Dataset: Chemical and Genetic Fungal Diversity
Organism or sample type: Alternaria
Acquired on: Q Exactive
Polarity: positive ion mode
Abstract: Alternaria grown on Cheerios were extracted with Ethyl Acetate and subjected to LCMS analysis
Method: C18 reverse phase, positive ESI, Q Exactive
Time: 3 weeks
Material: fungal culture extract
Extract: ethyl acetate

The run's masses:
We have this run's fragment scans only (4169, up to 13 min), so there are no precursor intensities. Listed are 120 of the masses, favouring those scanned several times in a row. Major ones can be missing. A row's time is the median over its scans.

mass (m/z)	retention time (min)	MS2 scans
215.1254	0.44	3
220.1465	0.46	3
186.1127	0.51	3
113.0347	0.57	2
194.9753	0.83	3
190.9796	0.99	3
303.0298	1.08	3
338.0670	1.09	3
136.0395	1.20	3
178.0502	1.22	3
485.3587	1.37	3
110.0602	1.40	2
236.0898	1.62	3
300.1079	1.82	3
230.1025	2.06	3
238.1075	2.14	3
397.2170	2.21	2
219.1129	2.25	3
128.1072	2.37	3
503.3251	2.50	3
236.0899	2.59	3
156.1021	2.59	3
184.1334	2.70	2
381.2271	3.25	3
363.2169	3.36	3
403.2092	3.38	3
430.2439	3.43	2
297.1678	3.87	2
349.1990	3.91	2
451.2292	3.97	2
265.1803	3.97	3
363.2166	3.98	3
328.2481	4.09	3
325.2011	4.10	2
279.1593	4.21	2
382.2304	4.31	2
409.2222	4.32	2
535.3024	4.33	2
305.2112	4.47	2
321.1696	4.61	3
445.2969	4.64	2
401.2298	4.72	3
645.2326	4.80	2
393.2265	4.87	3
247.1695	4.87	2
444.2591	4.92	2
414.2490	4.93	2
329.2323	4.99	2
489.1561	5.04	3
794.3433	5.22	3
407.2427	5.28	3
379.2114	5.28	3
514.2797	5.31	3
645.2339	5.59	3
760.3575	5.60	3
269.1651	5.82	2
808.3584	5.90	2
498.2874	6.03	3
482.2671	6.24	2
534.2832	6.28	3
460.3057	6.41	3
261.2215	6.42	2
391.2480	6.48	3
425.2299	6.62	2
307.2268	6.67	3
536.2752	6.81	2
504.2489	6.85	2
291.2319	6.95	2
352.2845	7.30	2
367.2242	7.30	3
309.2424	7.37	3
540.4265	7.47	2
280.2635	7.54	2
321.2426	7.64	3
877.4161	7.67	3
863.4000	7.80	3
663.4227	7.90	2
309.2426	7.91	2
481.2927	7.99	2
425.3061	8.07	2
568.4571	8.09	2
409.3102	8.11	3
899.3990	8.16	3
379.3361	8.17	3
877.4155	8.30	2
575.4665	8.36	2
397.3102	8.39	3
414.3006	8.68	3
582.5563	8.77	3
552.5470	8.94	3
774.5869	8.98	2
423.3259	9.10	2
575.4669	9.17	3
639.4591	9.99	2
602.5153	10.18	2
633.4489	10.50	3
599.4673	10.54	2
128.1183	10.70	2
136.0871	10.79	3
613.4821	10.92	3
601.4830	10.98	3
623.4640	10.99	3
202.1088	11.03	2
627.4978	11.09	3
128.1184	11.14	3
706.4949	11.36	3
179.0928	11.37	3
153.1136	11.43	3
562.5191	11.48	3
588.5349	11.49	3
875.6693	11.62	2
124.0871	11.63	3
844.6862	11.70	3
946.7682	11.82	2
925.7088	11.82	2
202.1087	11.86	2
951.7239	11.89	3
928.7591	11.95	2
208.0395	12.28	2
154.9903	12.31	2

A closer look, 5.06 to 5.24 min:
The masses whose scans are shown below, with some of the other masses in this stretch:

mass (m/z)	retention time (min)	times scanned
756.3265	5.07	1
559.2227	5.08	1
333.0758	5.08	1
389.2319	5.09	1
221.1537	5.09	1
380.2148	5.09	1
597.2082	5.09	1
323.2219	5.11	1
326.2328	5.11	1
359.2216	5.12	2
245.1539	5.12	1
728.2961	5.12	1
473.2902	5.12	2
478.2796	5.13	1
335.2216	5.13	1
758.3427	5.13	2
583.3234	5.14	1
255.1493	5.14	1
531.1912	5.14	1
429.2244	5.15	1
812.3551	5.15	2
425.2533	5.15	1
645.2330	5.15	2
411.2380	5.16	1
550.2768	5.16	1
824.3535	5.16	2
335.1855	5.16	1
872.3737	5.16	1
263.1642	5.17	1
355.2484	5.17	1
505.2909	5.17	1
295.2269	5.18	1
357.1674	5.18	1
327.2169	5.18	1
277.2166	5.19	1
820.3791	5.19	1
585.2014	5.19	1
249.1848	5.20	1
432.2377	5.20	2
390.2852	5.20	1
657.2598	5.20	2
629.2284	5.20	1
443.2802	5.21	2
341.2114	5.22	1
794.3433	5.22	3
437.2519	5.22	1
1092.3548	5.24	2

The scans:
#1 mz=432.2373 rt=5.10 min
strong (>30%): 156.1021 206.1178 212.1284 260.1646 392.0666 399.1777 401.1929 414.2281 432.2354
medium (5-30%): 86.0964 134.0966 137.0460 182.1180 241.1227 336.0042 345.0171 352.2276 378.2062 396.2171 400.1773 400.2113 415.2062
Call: Precursor loses CH4O to 400.2113, 2 H2O to 396.2171, 3 H2O to 378.2062. Low-mass fragments fit 156.1021 C8H14NO2+, 137.0460 C5H5N4O+, 134.0966 C9H12N+, 86.0964 C5H12N+. No confident formula. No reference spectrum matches.

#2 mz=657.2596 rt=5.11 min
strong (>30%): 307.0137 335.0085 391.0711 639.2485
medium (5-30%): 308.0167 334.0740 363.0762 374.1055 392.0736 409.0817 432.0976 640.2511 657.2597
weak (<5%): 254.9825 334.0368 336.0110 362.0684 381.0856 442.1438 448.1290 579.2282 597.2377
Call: Precursor loses H2O to 639.2485. Candidate ion formulas, none certain: C32H41N4O9S+ 0.26. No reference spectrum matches.

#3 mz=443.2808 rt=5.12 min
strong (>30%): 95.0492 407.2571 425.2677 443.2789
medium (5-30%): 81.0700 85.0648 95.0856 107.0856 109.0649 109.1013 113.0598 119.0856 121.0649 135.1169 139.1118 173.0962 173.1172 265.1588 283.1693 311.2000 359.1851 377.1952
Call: Composition C27H39O5+; not identified further. (p = 1.00).
Assigned peaks:
81.0700: C6H9+
85.0648: C5H9O+
95.0492: C6H7O+
95.0856: C7H11+
107.0856: C8H11+
109.0649: C7H9O+
109.1013: C8H13+
113.0598: C6H9O2+
119.0856: C9H11+
121.0649: C8H9O+
135.1169: C10H15+
139.1118: C9H15O+
173.0962: C12H13O+
173.1172: C9H17O3+
265.1588: C19H21O+
283.1693: C19H23O2+
311.2000: C21H27O2+
359.1851: C21H27O5+ (loss of C6H12)
407.2571: C27H35O3+ (loss of 2 H2O)
425.2677: C27H37O4+ (loss of H2O)
443.2789: C27H39O5+ precursor

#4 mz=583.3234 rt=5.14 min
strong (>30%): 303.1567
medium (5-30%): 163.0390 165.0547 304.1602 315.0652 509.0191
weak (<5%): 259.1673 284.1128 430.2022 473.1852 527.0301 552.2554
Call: Tentative composition C32H48NaO8+. (p = 0.65).
Assigned peaks:
163.0390: C9H7O3+
165.0547: C9H9O3+
259.1673: C15H24NaO2+
303.1567: C16H24NaO4+

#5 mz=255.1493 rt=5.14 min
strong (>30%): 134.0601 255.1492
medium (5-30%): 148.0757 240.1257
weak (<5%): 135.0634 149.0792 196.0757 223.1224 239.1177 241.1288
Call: Composition C16H19N2O+; not identified further. (p = 1.00). Class: Benzene and substituted derivatives.
Assigned peaks:
134.0601: C8H8NO+
148.0757: C9H10NO+
196.0757: C13H10NO+ (loss of C3H9N)
240.1257: C15H16N2O+•
255.1492: C16H19N2O+ precursor

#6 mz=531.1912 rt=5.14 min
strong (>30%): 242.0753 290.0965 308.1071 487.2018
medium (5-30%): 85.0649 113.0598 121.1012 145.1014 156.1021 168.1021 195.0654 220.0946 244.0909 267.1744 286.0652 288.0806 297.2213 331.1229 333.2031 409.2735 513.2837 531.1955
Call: Precursor loses CO2 to 487.2018. Low-mass fragments fit 168.1021 C9H14NO2+, 156.1021 C8H14NO2+, 145.1014 C11H13+, 113.0598 C6H9O2+, 85.0649 C5H9O+. Candidate ion formulas, none certain: C25H31N4O7S+ 0.11. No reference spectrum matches.

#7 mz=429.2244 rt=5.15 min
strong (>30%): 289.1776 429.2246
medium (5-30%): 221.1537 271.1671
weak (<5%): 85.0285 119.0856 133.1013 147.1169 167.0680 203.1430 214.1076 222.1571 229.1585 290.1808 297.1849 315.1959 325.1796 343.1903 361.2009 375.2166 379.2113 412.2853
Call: C23H34NaO6+; most likely C23H34O6 as [M+Na]+. No structure assigned. (p = 0.98).
Assigned peaks:
85.0285: C4H5O2+
119.0856: C9H11+
133.1013: C10H13+
147.1169: C11H15+
167.0680: C7H12NaO3+
203.1430: C14H19O+
221.1537: C14H21O2+
229.1585: C16H21O+
271.1671: C16H24NaO2+
289.1776: C16H26NaO3+
297.1849: C20H25O2+
315.1959: C20H27O3+
325.1796: C21H25O3+
343.1903: C21H27O4+
361.2009: C21H29O5+ (loss of C2H5NaO)
375.2166: C22H31O5+ (loss of CH3NaO)
379.2113: C21H31O6+ (loss of C2H3Na)
429.2246: C23H34NaO6+ precursor

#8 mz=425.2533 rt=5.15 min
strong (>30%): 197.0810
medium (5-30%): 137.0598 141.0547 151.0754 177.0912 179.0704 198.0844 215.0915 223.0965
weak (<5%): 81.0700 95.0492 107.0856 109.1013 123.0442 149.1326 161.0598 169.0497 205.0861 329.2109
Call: Tentative composition C23H37O7+. This ion alone may not settle the call. (p = 0.81).
Assigned peaks:
137.0598: C8H9O2+
141.0547: C7H9O3+
151.0754: C9H11O2+
177.0912: C11H13O2+
179.0704: C10H11O3+
197.0810: C10H13O4+
215.0915: C10H15O5+
223.0965: C12H15O4+

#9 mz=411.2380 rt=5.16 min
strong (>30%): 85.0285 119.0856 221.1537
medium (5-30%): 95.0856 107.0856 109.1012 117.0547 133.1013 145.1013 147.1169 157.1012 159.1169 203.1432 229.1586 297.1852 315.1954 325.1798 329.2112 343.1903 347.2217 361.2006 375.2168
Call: C22H35O7+; most likely C22H34O7 as [M+H]+. No structure assigned. (p = 0.83).
Assigned peaks:
85.0285: C4H5O2+
95.0856: C7H11+
107.0856: C8H11+
109.1012: C8H13+
117.0547: C5H9O3+
119.0856: C9H11+
133.1013: C10H13+
145.1013: C11H13+
147.1169: C11H15+
157.1012: C12H13+
159.1169: C12H15+
203.1432: C14H19O+
221.1537: C14H21O2+
229.1586: C16H21O+
297.1852: C20H25O2+
315.1954: C20H27O3+
325.1798: C21H25O3+
329.2112: C21H29O3+
343.1903: C21H27O4+
347.2217: C21H31O4+ (loss of CH2O2 + H2O)
361.2006: C21H29O5+
375.2168: C22H31O5+ (loss of 2 H2O)

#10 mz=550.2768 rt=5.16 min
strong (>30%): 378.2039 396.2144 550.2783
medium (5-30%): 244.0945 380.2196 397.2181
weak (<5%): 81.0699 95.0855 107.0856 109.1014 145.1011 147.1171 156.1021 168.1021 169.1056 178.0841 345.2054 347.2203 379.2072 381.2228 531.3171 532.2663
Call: Low-mass fragments fit 168.1021 C9H14NO2+. Candidate ion formulas, none certain: C27H40N3O9+ 0.31. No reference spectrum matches.

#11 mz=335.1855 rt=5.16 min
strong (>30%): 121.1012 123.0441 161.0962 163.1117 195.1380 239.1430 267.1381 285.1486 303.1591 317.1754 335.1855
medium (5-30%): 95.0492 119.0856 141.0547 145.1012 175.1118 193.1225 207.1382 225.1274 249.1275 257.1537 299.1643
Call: Composition C19H27O5+; not identified further. (p = 1.00).
Assigned peaks:
95.0492: C6H7O+
119.0856: C9H11+
123.0441: C7H7O2+
141.0547: C7H9O3+
145.1012: C11H13+
161.0962: C11H13O+
163.1117: C11H15O+
175.1118: C12H15O+
193.1225: C12H17O2+
195.1380: C12H19O2+
207.1382: C13H19O2+
225.1274: C16H17O+
239.1430: C17H19O+
249.1275: C18H17O+
257.1537: C17H21O2+ (loss of C2H6O3)
267.1381: C18H19O2+
285.1486: C18H21O3+
299.1643: C19H23O3+ (loss of 2 H2O)
303.1591: C18H23O4+ (loss of CH4O)
317.1754: C19H25O4+ (loss of H2O)
335.1855: C19H27O5+ precursor

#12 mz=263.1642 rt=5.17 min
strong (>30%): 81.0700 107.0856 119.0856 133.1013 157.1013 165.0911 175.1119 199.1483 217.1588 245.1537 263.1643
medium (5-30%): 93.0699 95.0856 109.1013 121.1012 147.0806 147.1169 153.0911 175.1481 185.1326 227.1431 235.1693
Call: Composition C16H23O3+; not identified further. (p = 1.00).
Assigned peaks:
81.0700: C6H9+
93.0699: C7H9+
95.0856: C7H11+
107.0856: C8H11+
109.1013: C8H13+
119.0856: C9H11+
133.1013: C10H13+
147.0806: C10H11O+
147.1169: C11H15+
153.0911: C9H13O2+
157.1013: C12H13+
165.0911: C10H13O2+ (loss of C6H10O)
175.1119: C12H15O+ (loss of C4H8O2)
175.1481: C13H19+ (loss of C3H4O3)
185.1326: C14H17+ (loss of C2H6O3)
199.1483: C15H19+ (loss of CH2O2 + H2O)
217.1588: C15H21O+ (loss of CH2O2)
227.1431: C16H19O+ (loss of 2 H2O)
235.1693: C15H23O2+ (loss of CO)
245.1537: C16H21O2+ (loss of H2O)
263.1643: C16H23O3+ precursor

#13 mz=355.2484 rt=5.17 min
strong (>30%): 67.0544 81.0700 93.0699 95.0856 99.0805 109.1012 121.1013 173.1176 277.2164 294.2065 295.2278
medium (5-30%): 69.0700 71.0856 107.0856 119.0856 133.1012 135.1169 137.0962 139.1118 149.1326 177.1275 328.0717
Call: C20H35O5+; most likely C20H34O5 as [M+H]+. No structure assigned. (p = 0.76).
Assigned peaks:
67.0544: C5H7+
69.0700: C5H9+
71.0856: C5H11+
81.0700: C6H9+
93.0699: C7H9+
95.0856: C7H11+
99.0805: C6H11O+
107.0856: C8H11+
109.1012: C8H13+
119.0856: C9H11+
133.1012: C10H13+
135.1169: C10H15+
137.0962: C9H13O+
139.1118: C9H15O+
149.1326: C11H17+
173.1176: C9H17O3+
177.1275: C12H17O+
277.2164: C18H29O2+ (loss of C2H6O3)
295.2278: C18H31O3+ (loss of C2H4O2)

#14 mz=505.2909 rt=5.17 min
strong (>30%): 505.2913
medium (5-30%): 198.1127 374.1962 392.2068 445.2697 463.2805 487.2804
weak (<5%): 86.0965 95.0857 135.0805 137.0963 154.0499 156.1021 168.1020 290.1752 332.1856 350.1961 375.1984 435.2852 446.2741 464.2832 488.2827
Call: C27H41N2O7+; most likely C27H40N2O7 as [M+H]+. No structure assigned. (p = 0.77).
Assigned peaks:
86.0965: C5H12N+
95.0857: C7H11+
135.0805: C9H11O+
137.0963: C9H13O+
154.0499: C7H8NO3+
156.1021: C8H14NO2+
168.1020: C9H14NO2+
198.1127: C10H16NO3+
290.1752: C17H24NO3+
332.1856: C19H26NO4+
350.1961: C19H28NO5+
374.1962: C21H28NO5+
392.2068: C21H30NO6+
435.2852: C24H39N2O5+ (loss of C3H2O2)
445.2697: C25H37N2O5+ (loss of C2H4O2)
463.2805: C25H39N2O6+ (loss of C2H2O)
487.2804: C27H39N2O6+ (loss of H2O)
505.2913: C27H41N2O7+ precursor

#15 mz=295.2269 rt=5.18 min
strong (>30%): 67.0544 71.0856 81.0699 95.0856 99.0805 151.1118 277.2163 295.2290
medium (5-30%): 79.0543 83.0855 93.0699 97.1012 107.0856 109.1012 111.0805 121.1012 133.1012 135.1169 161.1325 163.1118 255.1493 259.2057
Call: Composition C18H31O3+; not identified further. (p = 1.00). Class: Fatty Acyls.
Assigned peaks:
67.0544: C5H7+
71.0856: C5H11+
79.0543: C6H7+
81.0699: C6H9+
83.0855: C6H11+
93.0699: C7H9+
95.0856: C7H11+
97.1012: C7H13+
99.0805: C6H11O+
107.0856: C8H11+
109.1012: C8H13+
111.0805: C7H11O+
133.1012: C10H13+
135.1169: C10H15+
151.1118: C10H15O+
161.1325: C12H17+
163.1118: C11H15O+
259.2057: C18H27O+ (loss of 2 H2O)
277.2163: C18H29O2+ (loss of H2O)
295.2290: C18H31O3+ precursor

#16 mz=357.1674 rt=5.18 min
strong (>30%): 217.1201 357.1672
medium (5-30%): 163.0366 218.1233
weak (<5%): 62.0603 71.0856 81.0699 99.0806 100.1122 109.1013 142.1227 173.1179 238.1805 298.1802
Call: C19H26NaO5+; most likely C19H26O5 as [M+Na]+. No structure assigned. (p = 0.86).
Assigned peaks:
99.0806: C6H11O+
163.0366: C7H8NaO3+
217.1201: C12H18NaO2+
357.1672: C19H26NaO5+ precursor

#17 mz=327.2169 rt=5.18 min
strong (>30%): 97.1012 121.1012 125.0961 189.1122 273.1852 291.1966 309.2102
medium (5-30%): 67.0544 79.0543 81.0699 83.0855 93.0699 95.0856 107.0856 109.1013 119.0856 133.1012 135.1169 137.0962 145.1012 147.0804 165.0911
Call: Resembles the [M+H-H2O]+ spectrum of FA 18:2;O3 (m/z 311.2217); the precursor differs by +O. 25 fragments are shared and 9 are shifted. That gives C18H31O5+. The link is tentative.
Assigned peaks:
67.0544: C5H7+
79.0543: C6H7+
81.0699: C6H9+
83.0855: C6H11+
93.0699: C7H9+
95.0856: C7H11+
97.1012: C7H13+
107.0856: C8H11+
109.1013: C8H13+
119.0856: C9H11+
125.0961: C8H13O+
133.1012: C10H13+
135.1169: C10H15+
137.0962: C9H13O+
145.1012: C11H13+
147.0804: C10H11O+
165.0911: C10H13O2+
273.1852: C18H25O2+ (loss of 3 H2O)
291.1966: C18H27O3+ (loss of 2 H2O)

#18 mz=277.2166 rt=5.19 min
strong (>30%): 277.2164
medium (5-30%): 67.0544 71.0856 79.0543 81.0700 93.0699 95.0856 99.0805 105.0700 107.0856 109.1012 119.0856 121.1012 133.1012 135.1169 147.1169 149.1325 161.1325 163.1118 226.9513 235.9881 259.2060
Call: Composition C18H29O2+; not identified further. (p = 1.00).
Assigned peaks:
67.0544: C5H7+
71.0856: C5H11+
79.0543: C6H7+
81.0700: C6H9+
93.0699: C7H9+
95.0856: C7H11+
99.0805: C6H11O+
105.0700: C8H9+
107.0856: C8H11+
109.1012: C8H13+
119.0856: C9H11+
133.1012: C10H13+
135.1169: C10H15+
147.1169: C11H15+
149.1325: C11H17+
161.1325: C12H17+
163.1118: C11H15O+
259.2060: C18H27O+ (loss of H2O)
277.2164: C18H29O2+ precursor

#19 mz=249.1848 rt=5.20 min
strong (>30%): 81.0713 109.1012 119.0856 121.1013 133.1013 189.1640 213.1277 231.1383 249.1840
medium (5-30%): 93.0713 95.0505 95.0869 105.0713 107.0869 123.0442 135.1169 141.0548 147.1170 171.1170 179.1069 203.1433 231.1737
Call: Composition C16H25O2+; not identified further. (p = 1.00).
Assigned peaks:
109.1012: C8H13+
119.0856: C9H11+
123.0442: C7H7O2+
133.1013: C10H13+
135.1169: C10H15+
147.1170: C11H15+
171.1170: C13H15+
179.1069: C11H15O2+ (loss of C5H10)
189.1640: C14H21+ (loss of C2H4O2)
203.1433: C14H19O+ (loss of C2H6O)
231.1737: C16H23O+ (loss of H2O)
249.1840: C16H25O2+ precursor

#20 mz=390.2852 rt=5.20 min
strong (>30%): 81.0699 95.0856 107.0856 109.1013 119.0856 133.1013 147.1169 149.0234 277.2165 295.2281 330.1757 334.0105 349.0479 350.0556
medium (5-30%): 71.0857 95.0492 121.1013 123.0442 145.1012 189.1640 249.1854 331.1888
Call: C20H40NO6+; most likely C20H36O6 as [M+NH4]+. No structure assigned. This scan alone may not settle the call. (p = 0.91).
Assigned peaks:
71.0857: C5H11+
81.0699: C6H9+
95.0492: C6H7O+
95.0856: C7H11+
107.0856: C8H11+
109.1013: C8H13+
119.0856: C9H11+
123.0442: C7H7O2+
133.1013: C10H13+
145.1012: C11H13+
147.1169: C11H15+
149.0234: C8H5O3+
189.1640: C14H21+
277.2165: C18H29O2+

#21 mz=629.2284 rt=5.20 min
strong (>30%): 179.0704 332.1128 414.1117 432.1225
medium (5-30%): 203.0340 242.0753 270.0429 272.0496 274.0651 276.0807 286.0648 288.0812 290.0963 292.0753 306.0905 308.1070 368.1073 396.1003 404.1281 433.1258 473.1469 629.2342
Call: Candidate ion formulas, none certain: C30H37N4O9S+ 0.17. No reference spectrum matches.

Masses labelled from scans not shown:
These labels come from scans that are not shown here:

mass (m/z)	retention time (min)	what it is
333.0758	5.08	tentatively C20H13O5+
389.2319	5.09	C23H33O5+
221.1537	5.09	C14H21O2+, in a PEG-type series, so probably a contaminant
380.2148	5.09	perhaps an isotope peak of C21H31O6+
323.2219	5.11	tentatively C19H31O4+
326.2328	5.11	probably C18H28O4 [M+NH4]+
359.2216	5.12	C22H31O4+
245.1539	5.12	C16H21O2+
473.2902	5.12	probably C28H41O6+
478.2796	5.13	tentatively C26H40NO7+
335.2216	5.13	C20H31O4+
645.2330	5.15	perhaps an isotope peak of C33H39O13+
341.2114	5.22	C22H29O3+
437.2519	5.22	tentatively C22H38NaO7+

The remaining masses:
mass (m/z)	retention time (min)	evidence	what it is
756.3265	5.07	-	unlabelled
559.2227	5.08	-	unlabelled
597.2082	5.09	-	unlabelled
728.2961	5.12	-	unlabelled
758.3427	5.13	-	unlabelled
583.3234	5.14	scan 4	tentatively C32H48NaO8+
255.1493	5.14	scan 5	C16H19N2O+
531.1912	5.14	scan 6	unlabelled
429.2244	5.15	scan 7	probably C23H34O6 [M+Na]+
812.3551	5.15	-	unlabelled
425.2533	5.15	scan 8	tentatively C23H37O7+
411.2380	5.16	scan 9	probably C22H34O7 [M+H]+
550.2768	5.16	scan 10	unlabelled
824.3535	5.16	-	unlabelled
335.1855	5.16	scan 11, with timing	probably [M+H]+ of the molecule that gives 357.1674 (C19H26O5)
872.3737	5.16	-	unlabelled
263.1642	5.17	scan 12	C16H23O3+
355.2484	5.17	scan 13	probably C20H34O5 [M+H]+
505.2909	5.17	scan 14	probably C27H40N2O7 [M+H]+
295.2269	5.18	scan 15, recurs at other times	C18H31O3+ (perhaps background, or a peak's tail)
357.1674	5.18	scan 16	probably C19H26O5 [M+Na]+
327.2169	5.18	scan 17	C18H31O5+
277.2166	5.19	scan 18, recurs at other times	C18H29O2+ (perhaps background, or a peak's tail)
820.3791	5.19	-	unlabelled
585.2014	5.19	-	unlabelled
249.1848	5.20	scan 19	C16H25O2+
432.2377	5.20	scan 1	unlabelled
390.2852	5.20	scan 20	probably C20H36O6 [M+NH4]+
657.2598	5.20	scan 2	unlabelled
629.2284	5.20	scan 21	unlabelled
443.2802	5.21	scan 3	C27H39O5+
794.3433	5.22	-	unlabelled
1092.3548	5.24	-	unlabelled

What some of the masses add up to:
- At 5.18 min, 2 masses probably come from one molecule, C19H26O5: 357.1674 [M+Na]+ and 335.1855 [M+H]+.